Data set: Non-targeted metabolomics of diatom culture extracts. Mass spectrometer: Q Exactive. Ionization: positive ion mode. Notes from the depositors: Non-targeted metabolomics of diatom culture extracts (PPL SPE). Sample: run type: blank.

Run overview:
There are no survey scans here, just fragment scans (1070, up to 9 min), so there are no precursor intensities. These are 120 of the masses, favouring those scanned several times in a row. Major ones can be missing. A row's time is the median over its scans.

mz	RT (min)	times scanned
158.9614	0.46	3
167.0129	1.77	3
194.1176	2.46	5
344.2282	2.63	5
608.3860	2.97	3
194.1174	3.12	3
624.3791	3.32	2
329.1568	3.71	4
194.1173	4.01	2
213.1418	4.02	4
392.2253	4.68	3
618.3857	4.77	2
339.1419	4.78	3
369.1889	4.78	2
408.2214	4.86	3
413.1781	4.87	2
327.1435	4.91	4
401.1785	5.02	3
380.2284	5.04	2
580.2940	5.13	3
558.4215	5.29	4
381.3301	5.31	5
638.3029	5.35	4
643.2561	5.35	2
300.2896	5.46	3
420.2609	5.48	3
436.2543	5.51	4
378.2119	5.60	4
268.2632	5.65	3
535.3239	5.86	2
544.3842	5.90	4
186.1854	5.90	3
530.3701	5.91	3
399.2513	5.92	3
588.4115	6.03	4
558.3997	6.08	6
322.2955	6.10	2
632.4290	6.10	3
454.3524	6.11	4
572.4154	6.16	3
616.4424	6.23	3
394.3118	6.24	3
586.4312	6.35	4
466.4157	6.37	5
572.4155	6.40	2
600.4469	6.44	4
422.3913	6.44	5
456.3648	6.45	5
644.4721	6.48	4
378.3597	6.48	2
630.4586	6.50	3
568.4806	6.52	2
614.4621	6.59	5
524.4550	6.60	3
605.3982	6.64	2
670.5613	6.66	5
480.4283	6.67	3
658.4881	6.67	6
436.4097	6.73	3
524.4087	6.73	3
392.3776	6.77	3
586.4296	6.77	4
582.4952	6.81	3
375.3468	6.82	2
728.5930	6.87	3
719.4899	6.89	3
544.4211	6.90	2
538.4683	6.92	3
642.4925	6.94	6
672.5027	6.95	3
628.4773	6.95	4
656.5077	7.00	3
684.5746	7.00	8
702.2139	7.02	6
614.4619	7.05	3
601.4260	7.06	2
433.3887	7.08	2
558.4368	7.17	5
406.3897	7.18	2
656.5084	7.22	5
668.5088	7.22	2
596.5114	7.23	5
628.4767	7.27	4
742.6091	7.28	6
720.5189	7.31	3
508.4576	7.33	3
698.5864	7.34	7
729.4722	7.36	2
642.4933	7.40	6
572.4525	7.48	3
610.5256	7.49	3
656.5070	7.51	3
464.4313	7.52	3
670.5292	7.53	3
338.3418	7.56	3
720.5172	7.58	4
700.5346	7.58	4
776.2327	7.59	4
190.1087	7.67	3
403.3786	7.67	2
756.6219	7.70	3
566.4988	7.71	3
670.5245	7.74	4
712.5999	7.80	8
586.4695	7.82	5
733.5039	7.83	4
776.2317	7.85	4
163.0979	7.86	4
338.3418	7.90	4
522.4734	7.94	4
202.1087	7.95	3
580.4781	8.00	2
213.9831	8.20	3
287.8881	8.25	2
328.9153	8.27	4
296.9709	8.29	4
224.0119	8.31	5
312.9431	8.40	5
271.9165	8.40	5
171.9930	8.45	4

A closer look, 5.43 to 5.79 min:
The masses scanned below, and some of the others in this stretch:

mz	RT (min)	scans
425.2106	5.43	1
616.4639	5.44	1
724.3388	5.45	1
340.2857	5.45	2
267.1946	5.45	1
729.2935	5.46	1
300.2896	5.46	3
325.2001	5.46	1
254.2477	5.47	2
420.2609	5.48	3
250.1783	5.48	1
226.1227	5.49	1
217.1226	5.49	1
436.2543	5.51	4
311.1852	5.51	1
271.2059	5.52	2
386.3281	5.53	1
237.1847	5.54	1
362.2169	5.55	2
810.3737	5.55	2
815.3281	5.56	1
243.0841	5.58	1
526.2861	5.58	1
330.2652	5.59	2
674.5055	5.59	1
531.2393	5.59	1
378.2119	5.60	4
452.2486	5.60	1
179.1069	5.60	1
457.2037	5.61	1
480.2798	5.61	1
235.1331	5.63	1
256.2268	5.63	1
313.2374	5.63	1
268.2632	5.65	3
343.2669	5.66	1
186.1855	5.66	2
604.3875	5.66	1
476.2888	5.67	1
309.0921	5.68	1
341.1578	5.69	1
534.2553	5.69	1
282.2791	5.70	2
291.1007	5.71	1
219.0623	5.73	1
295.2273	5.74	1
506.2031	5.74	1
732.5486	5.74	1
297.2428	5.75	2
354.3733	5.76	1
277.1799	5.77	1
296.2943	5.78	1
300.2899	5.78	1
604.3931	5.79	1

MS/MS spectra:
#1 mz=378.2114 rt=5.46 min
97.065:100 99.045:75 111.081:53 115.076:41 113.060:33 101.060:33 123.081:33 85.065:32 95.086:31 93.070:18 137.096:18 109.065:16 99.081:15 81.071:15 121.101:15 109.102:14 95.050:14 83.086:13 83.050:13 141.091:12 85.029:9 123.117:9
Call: Composition C17H32NO8+; not identified further.
Candidates for C17H28O8 [M+NH4]+, with the chance of each: C(OCC(COCC1CO1)(COCC1CO1)COCC1CO1)C1CO1 25%; not listed 75%

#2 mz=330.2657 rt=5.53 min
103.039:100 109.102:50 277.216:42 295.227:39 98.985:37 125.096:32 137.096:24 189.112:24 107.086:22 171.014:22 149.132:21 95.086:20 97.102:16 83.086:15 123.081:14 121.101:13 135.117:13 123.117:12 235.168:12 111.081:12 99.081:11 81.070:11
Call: C18H36NO4+; most likely C18H32O4 as [M+NH4]+. No structure assigned. This scan alone may not settle the call.

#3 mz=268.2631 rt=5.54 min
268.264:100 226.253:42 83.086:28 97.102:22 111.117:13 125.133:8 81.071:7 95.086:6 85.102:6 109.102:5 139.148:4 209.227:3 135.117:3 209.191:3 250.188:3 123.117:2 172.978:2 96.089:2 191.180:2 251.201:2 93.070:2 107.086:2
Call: Tentative composition C17H34NO+.

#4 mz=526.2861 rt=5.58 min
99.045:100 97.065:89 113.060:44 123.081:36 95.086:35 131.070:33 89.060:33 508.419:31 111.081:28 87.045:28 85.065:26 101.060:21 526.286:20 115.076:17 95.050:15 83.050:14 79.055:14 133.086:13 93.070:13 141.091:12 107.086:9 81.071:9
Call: Formula candidates: C23H44NO12+ 0.57; C27H44NO7S+ 0.08. Assuming C23H44NO12+: fragments: 113.060 C6H9O2+, 99.045 C5H7O2+, 97.065 C6H9O+.

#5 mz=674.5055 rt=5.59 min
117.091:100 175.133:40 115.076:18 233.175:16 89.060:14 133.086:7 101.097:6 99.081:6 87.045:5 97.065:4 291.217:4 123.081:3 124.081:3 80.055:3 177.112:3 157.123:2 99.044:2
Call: Peaks explained: 233.175 C12H25O4+, 175.133 C9H19O3+, 117.091 C6H13O2+, 115.076 C6H11O2+. [M+NH4]+ of C33H68O12; best candidate, uncertain: PPG (11), CC(O)COC(C)COC(C)COC(C)COC(C)COC(C)COC(C)COC(C)COC(C)COC(C)COC(C)CO. Likely class: Organooxygen compounds.
Candidates for C33H68O12 [M+NH4]+, with the chance of each: PPG (11), CC(O)COC(C)COC(C)COC(C)COC(C)COC(C)COC(C)COC(C)COC(C)COC(C)COC(C)CO 70%; not listed 30%

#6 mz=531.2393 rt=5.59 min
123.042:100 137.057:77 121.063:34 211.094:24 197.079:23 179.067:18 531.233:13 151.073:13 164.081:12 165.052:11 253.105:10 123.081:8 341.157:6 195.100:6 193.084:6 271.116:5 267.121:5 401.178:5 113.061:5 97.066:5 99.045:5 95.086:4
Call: Formula candidates: C27H40NaO7S+ 0.14. Small ions: 113.061 C6H9O2+.

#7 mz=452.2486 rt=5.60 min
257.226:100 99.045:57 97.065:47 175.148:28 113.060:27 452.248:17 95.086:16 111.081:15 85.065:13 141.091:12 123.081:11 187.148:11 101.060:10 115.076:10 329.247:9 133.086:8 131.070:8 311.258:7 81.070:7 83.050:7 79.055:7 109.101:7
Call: C20H38NO10+; most likely C20H34O10 as [M+NH4]+. No structure assigned. This ion alone may not settle the call.

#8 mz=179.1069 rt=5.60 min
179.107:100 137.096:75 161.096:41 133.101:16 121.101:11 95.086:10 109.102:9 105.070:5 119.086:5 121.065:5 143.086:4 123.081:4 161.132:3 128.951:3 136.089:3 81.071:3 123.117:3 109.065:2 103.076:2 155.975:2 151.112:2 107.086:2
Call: Assigned product ions: 161.096 C11H13O+, 137.096 C9H13O+, 133.101 C10H13+, 121.101 C9H13+, 109.102 C8H13+, 95.086 C7H11+. Composition C11H15O2+; not identified further. Likely class: Organooxygen compounds.

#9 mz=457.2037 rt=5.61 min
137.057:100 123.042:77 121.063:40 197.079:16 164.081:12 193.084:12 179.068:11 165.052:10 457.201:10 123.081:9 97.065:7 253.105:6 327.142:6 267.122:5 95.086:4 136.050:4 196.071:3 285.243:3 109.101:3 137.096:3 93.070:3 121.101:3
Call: Comes out with scan 7, and the two masses fit one molecule, C20H34O10, as [M+NH4]+ there and [M+Na]+ here. So this ion is probably C20H34NaO10+.

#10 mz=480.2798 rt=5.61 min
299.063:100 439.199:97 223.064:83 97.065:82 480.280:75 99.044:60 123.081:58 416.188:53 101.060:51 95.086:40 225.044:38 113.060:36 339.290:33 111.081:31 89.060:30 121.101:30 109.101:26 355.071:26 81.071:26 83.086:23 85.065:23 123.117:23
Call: Small ions: 123.081 C8H11O+, 113.060 C6H9O2+, 101.060 C5H9O2+, 95.086 C7H11+, 89.060 C4H9O2+.

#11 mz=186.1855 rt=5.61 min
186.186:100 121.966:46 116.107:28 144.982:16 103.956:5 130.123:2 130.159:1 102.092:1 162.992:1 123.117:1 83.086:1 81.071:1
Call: C11H24NO+; most likely C11H23NO as [M+H]+. No structure assigned.

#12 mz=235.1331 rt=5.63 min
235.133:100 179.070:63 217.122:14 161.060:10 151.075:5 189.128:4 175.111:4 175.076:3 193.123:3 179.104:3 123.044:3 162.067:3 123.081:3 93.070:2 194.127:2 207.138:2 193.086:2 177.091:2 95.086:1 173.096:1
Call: Composition C14H19O3+; not identified further.

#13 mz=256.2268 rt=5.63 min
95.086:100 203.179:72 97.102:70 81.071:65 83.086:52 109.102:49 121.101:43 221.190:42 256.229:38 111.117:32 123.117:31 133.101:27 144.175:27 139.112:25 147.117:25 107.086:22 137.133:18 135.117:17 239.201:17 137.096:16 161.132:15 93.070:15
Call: Peaks explained: 203.179 C15H23+, 97.102 C7H13+, 95.086 C7H11+. Composition C15H30NO2+; not identified further.

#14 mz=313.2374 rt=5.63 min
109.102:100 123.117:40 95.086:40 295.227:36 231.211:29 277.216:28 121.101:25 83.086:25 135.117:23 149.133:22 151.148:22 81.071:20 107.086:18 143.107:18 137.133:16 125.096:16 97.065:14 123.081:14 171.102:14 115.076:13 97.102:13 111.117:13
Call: Appears at about the same time as scan 2, and the two masses fit one molecule, C18H32O4, as [M+NH4]+ there and [M+H]+ here. So this ion is probably C18H33O4+.

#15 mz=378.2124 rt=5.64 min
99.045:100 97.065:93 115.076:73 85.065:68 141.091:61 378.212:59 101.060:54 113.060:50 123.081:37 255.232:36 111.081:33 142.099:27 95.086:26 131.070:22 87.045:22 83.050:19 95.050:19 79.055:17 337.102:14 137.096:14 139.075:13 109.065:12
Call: Tentative composition C17H32NO8+. This scan alone may not settle the call.
Candidates for C17H28O8 [M+NH4]+, with the chance of each: C(OCC(COCC1CO1)(COCC1CO1)COCC1CO1)C1CO1 20%; not listed 80%

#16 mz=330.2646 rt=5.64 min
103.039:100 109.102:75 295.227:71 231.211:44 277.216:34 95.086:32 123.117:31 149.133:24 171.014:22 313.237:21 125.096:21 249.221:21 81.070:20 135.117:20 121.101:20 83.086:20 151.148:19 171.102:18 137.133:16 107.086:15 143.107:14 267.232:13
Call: Assigned ions: 295.227 C18H31O3+, 231.211 C17H27+, 109.102 C8H13+, 103.039 C4H7O3+. C18H36NO4+; most likely C18H32O4 as [M+NH4]+. No structure assigned.

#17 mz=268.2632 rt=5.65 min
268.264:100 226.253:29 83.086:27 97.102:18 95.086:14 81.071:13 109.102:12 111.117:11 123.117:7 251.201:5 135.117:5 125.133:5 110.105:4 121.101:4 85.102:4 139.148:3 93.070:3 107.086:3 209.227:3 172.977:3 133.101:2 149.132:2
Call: C17H34NO+; most likely C17H33NO as [M+H]+. No structure assigned.

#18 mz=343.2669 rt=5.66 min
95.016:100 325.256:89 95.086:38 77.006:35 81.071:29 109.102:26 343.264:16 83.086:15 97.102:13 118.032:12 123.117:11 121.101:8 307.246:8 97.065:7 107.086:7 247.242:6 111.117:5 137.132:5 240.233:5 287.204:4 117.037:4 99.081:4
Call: Assigned ions: 325.256 C20H37OS+, 95.016 C2H7O2S+. C20H39O2S+; most likely C20H38O2S as [M+H]+. No structure assigned.
Candidates for C20H38O2S [M+H]+, with the chance of each: CCCCCC=CCC=CCCCCCCCCS(=O)CCO (in silico) 18%; not listed 82%

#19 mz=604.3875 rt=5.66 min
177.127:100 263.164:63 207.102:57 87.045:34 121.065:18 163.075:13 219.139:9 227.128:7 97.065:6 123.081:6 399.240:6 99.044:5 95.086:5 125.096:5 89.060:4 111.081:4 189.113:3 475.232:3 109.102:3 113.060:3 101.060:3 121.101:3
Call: Peaks explained: 263.164 C16H23O3+, 207.102 C12H15O3+, 177.127 C12H17O+, 87.045 C4H7O2+. [M+NH4]+ of C34H50O8; best candidate, uncertain: Cc1cc(CCC(=O)OCCOCCOCCOC(=O)CCc2cc(C)c(O)c(C(C)(C)C)c2)cc(C(C)(C)C)c1O. Likely class: Benzene and substituted derivatives.
Candidates for C34H50O8 [M+NH4]+, with the chance of each: Cc1cc(CCC(=O)OCCOCCOCCOC(=O)CCc2cc(C)c(O)c(C(C)(C)C)c2)cc(C(C)(C)C)c1O 60%; not listed 40%

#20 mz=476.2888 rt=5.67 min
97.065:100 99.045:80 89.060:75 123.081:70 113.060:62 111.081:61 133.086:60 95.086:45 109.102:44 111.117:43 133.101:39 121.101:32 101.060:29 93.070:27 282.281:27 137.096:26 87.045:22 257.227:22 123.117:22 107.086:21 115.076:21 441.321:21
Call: Fragments: 123.081 C8H11O+, 113.060 C6H9O2+, 111.081 C7H11O+, 99.045 C5H7O2+, 97.065 C6H9O+, 89.060 C4H9O2+. Composition C23H42NO9+; not identified further.

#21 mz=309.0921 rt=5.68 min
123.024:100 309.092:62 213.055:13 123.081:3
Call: C19H14FO3+; most likely C19H13FO3 as [M+H]+. No structure assigned.
Candidates for C19H13FO3 [M+H]+, with the chance of each: (4-fluorophenyl)-[4-(4-hydroxyphenoxy)phenyl]methanone, O=C(c1ccc(F)cc1)c1ccc(Oc2ccc(O)cc2)cc1 13%; not listed 87%

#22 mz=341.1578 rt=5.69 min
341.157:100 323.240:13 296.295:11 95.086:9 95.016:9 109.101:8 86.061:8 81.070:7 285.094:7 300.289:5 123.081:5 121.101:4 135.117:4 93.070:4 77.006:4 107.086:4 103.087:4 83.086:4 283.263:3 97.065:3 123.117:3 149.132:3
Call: Tentative composition C15H26NaO7+. The call may need more than this one scan.

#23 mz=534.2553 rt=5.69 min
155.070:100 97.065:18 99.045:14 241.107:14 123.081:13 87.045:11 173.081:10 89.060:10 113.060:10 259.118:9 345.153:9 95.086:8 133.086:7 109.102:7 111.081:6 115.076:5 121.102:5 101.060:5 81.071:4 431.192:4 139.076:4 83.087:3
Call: Assigned ions: 241.107 C12H17O5+, 155.070 C8H11O3+, 99.045 C5H7O2+, 97.065 C6H9O+. [M+NH4]+ of C24H36O12; a weak lead is CC1CC(=O)OC(C)CC(=O)OC(C)CC(=O)OC(C)CC(=O)OC(C)CC(=O)OC(C)CC(=O)O1 or something close to it.
Candidates for C24H36O12 [M+NH4]+, with the chance of each: CC1CC(=O)OC(C)CC(=O)OC(C)CC(=O)OC(C)CC(=O)OC(C)CC(=O)OC(C)CC(=O)O1 40%; not listed 60%

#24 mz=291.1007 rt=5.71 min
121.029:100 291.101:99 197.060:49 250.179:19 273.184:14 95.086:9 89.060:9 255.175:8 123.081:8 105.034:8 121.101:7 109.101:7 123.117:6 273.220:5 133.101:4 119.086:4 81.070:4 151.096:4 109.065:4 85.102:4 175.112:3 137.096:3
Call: Formula candidates: C19H15O3+ 0.28; C14H16ClN4O+ 0.28; C11H19N2O5S+ 0.16. Small ions: 123.117 C9H15+, 121.101 C9H13+, 109.101 C8H13+, 95.086 C7H11+, 89.060 C4H9O2+.

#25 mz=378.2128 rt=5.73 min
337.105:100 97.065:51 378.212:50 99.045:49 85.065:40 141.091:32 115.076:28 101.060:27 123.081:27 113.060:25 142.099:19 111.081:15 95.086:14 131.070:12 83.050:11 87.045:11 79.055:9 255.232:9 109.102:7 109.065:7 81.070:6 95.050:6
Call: Tentative composition C17H32NO8+.
Candidates for C17H28O8 [M+NH4]+, with the chance of each: C(OCC(COCC1CO1)(COCC1CO1)COCC1CO1)C1CO1 23%; not listed 77%

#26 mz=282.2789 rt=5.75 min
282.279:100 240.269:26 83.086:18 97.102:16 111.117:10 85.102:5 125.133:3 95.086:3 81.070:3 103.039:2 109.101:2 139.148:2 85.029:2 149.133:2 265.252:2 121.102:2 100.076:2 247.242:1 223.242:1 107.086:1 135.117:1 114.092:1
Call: Composition C18H36NO+; not identified further.

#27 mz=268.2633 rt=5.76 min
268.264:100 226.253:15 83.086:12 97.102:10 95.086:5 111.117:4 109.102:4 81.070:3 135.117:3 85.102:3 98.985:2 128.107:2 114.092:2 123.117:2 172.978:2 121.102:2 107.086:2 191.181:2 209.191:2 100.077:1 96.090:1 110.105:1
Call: Peaks explained: 226.253 C15H32N+, 83.086 C6H11+. C17H34NO+; most likely C17H33NO as [M+H]+. No structure assigned.

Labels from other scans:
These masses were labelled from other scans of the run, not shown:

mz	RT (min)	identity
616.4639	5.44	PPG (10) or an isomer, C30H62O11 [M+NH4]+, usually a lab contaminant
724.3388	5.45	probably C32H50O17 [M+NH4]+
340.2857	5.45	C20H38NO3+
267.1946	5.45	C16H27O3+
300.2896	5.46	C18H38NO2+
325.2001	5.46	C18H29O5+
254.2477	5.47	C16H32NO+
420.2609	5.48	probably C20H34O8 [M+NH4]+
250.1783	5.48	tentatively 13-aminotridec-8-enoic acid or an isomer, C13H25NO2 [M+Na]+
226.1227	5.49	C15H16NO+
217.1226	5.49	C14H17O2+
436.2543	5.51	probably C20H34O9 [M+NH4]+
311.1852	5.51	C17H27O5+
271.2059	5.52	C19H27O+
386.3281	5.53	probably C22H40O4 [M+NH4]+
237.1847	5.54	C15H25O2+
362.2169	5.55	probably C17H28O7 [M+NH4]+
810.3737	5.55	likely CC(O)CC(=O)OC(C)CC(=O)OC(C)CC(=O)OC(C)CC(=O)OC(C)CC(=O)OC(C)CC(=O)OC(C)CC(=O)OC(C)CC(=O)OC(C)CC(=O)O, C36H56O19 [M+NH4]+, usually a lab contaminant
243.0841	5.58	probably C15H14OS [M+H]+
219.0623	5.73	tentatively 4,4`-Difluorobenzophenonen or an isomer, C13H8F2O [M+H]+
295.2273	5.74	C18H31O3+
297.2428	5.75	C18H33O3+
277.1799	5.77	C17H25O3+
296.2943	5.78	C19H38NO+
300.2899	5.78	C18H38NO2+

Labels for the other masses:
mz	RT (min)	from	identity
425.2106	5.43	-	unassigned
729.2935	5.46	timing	probably [M+Na]+ of the molecule that gives 724.3388 (C32H50O17)
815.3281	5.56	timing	probably [M+Na]+ of the molecule that gives 810.3737 (C36H56O19), usually a lab contaminant
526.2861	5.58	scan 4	unassigned
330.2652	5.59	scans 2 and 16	probably C18H32O4 [M+NH4]+
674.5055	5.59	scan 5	tentatively PPG (11), C33H68O12 [M+NH4]+, usually a lab contaminant
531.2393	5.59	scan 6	unassigned
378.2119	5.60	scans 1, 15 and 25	C17H32NO8+
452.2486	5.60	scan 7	probably C20H34O10 [M+NH4]+
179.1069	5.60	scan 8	C11H15O2+
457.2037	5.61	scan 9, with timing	probably [M+Na]+ of the molecule that gives 452.2486 (C20H34O10)
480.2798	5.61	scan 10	unassigned
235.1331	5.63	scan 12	C14H19O3+
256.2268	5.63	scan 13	C15H30NO2+
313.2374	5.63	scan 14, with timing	probably [M+H]+ of the molecule that gives 330.2652 (C18H32O4)
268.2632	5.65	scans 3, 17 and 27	probably C17H33NO [M+H]+
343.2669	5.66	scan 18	probably C20H38O2S [M+H]+
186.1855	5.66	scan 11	probably C11H23NO [M+H]+
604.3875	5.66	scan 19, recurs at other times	tentatively Cc1cc(CCC(=O)OCCOCCOCCOC(=O)CCc2cc(C)c(O)c(C(C)(C)C)c2)cc(C(C)(C)C)c1O, C34H50O8 [M+NH4]+, usually a lab contaminant (perhaps background, or a peak's tail)
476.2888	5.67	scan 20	C23H42NO9+
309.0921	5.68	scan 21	probably C19H13FO3 [M+H]+
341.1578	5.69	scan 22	tentatively C15H26NaO7+
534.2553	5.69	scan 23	tentatively CC1CC(=O)OC(C)CC(=O)OC(C)CC(=O)OC(C)CC(=O)OC(C)CC(=O)OC(C)CC(=O)O1 or an isomer, C24H36O12 [M+NH4]+, usually a lab contaminant
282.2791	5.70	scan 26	C18H36NO+
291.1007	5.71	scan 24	unassigned
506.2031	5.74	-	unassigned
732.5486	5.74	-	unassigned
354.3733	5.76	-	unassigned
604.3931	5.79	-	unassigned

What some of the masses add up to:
- At 5.45 min, 2 masses probably come from one molecule, C32H50O17: 724.3388 [M+NH4]+ and 729.2935 [M+Na]+.
- At 5.55 min, 2 masses probably come from one molecule, likely CC(O)CC(=O)OC(C)CC(=O)OC(C)CC(=O)OC(C)CC(=O)OC(C)CC(=O)OC(C)CC(=O)OC(C)CC(=O)OC(C)CC(=O)OC(C)CC(=O)O (C36H56O19), usually a lab contaminant: 810.3737 [M+NH4]+ and 815.3281 [M+Na]+.
- At 5.59 min, 2 masses probably come from one molecule, C18H32O4: 330.2652 [M+NH4]+ and 313.2374 [M+H]+.
- At 5.60 min, 2 masses probably come from one molecule, C20H34O10: 452.2486 [M+NH4]+ and 457.2037 [M+Na]+.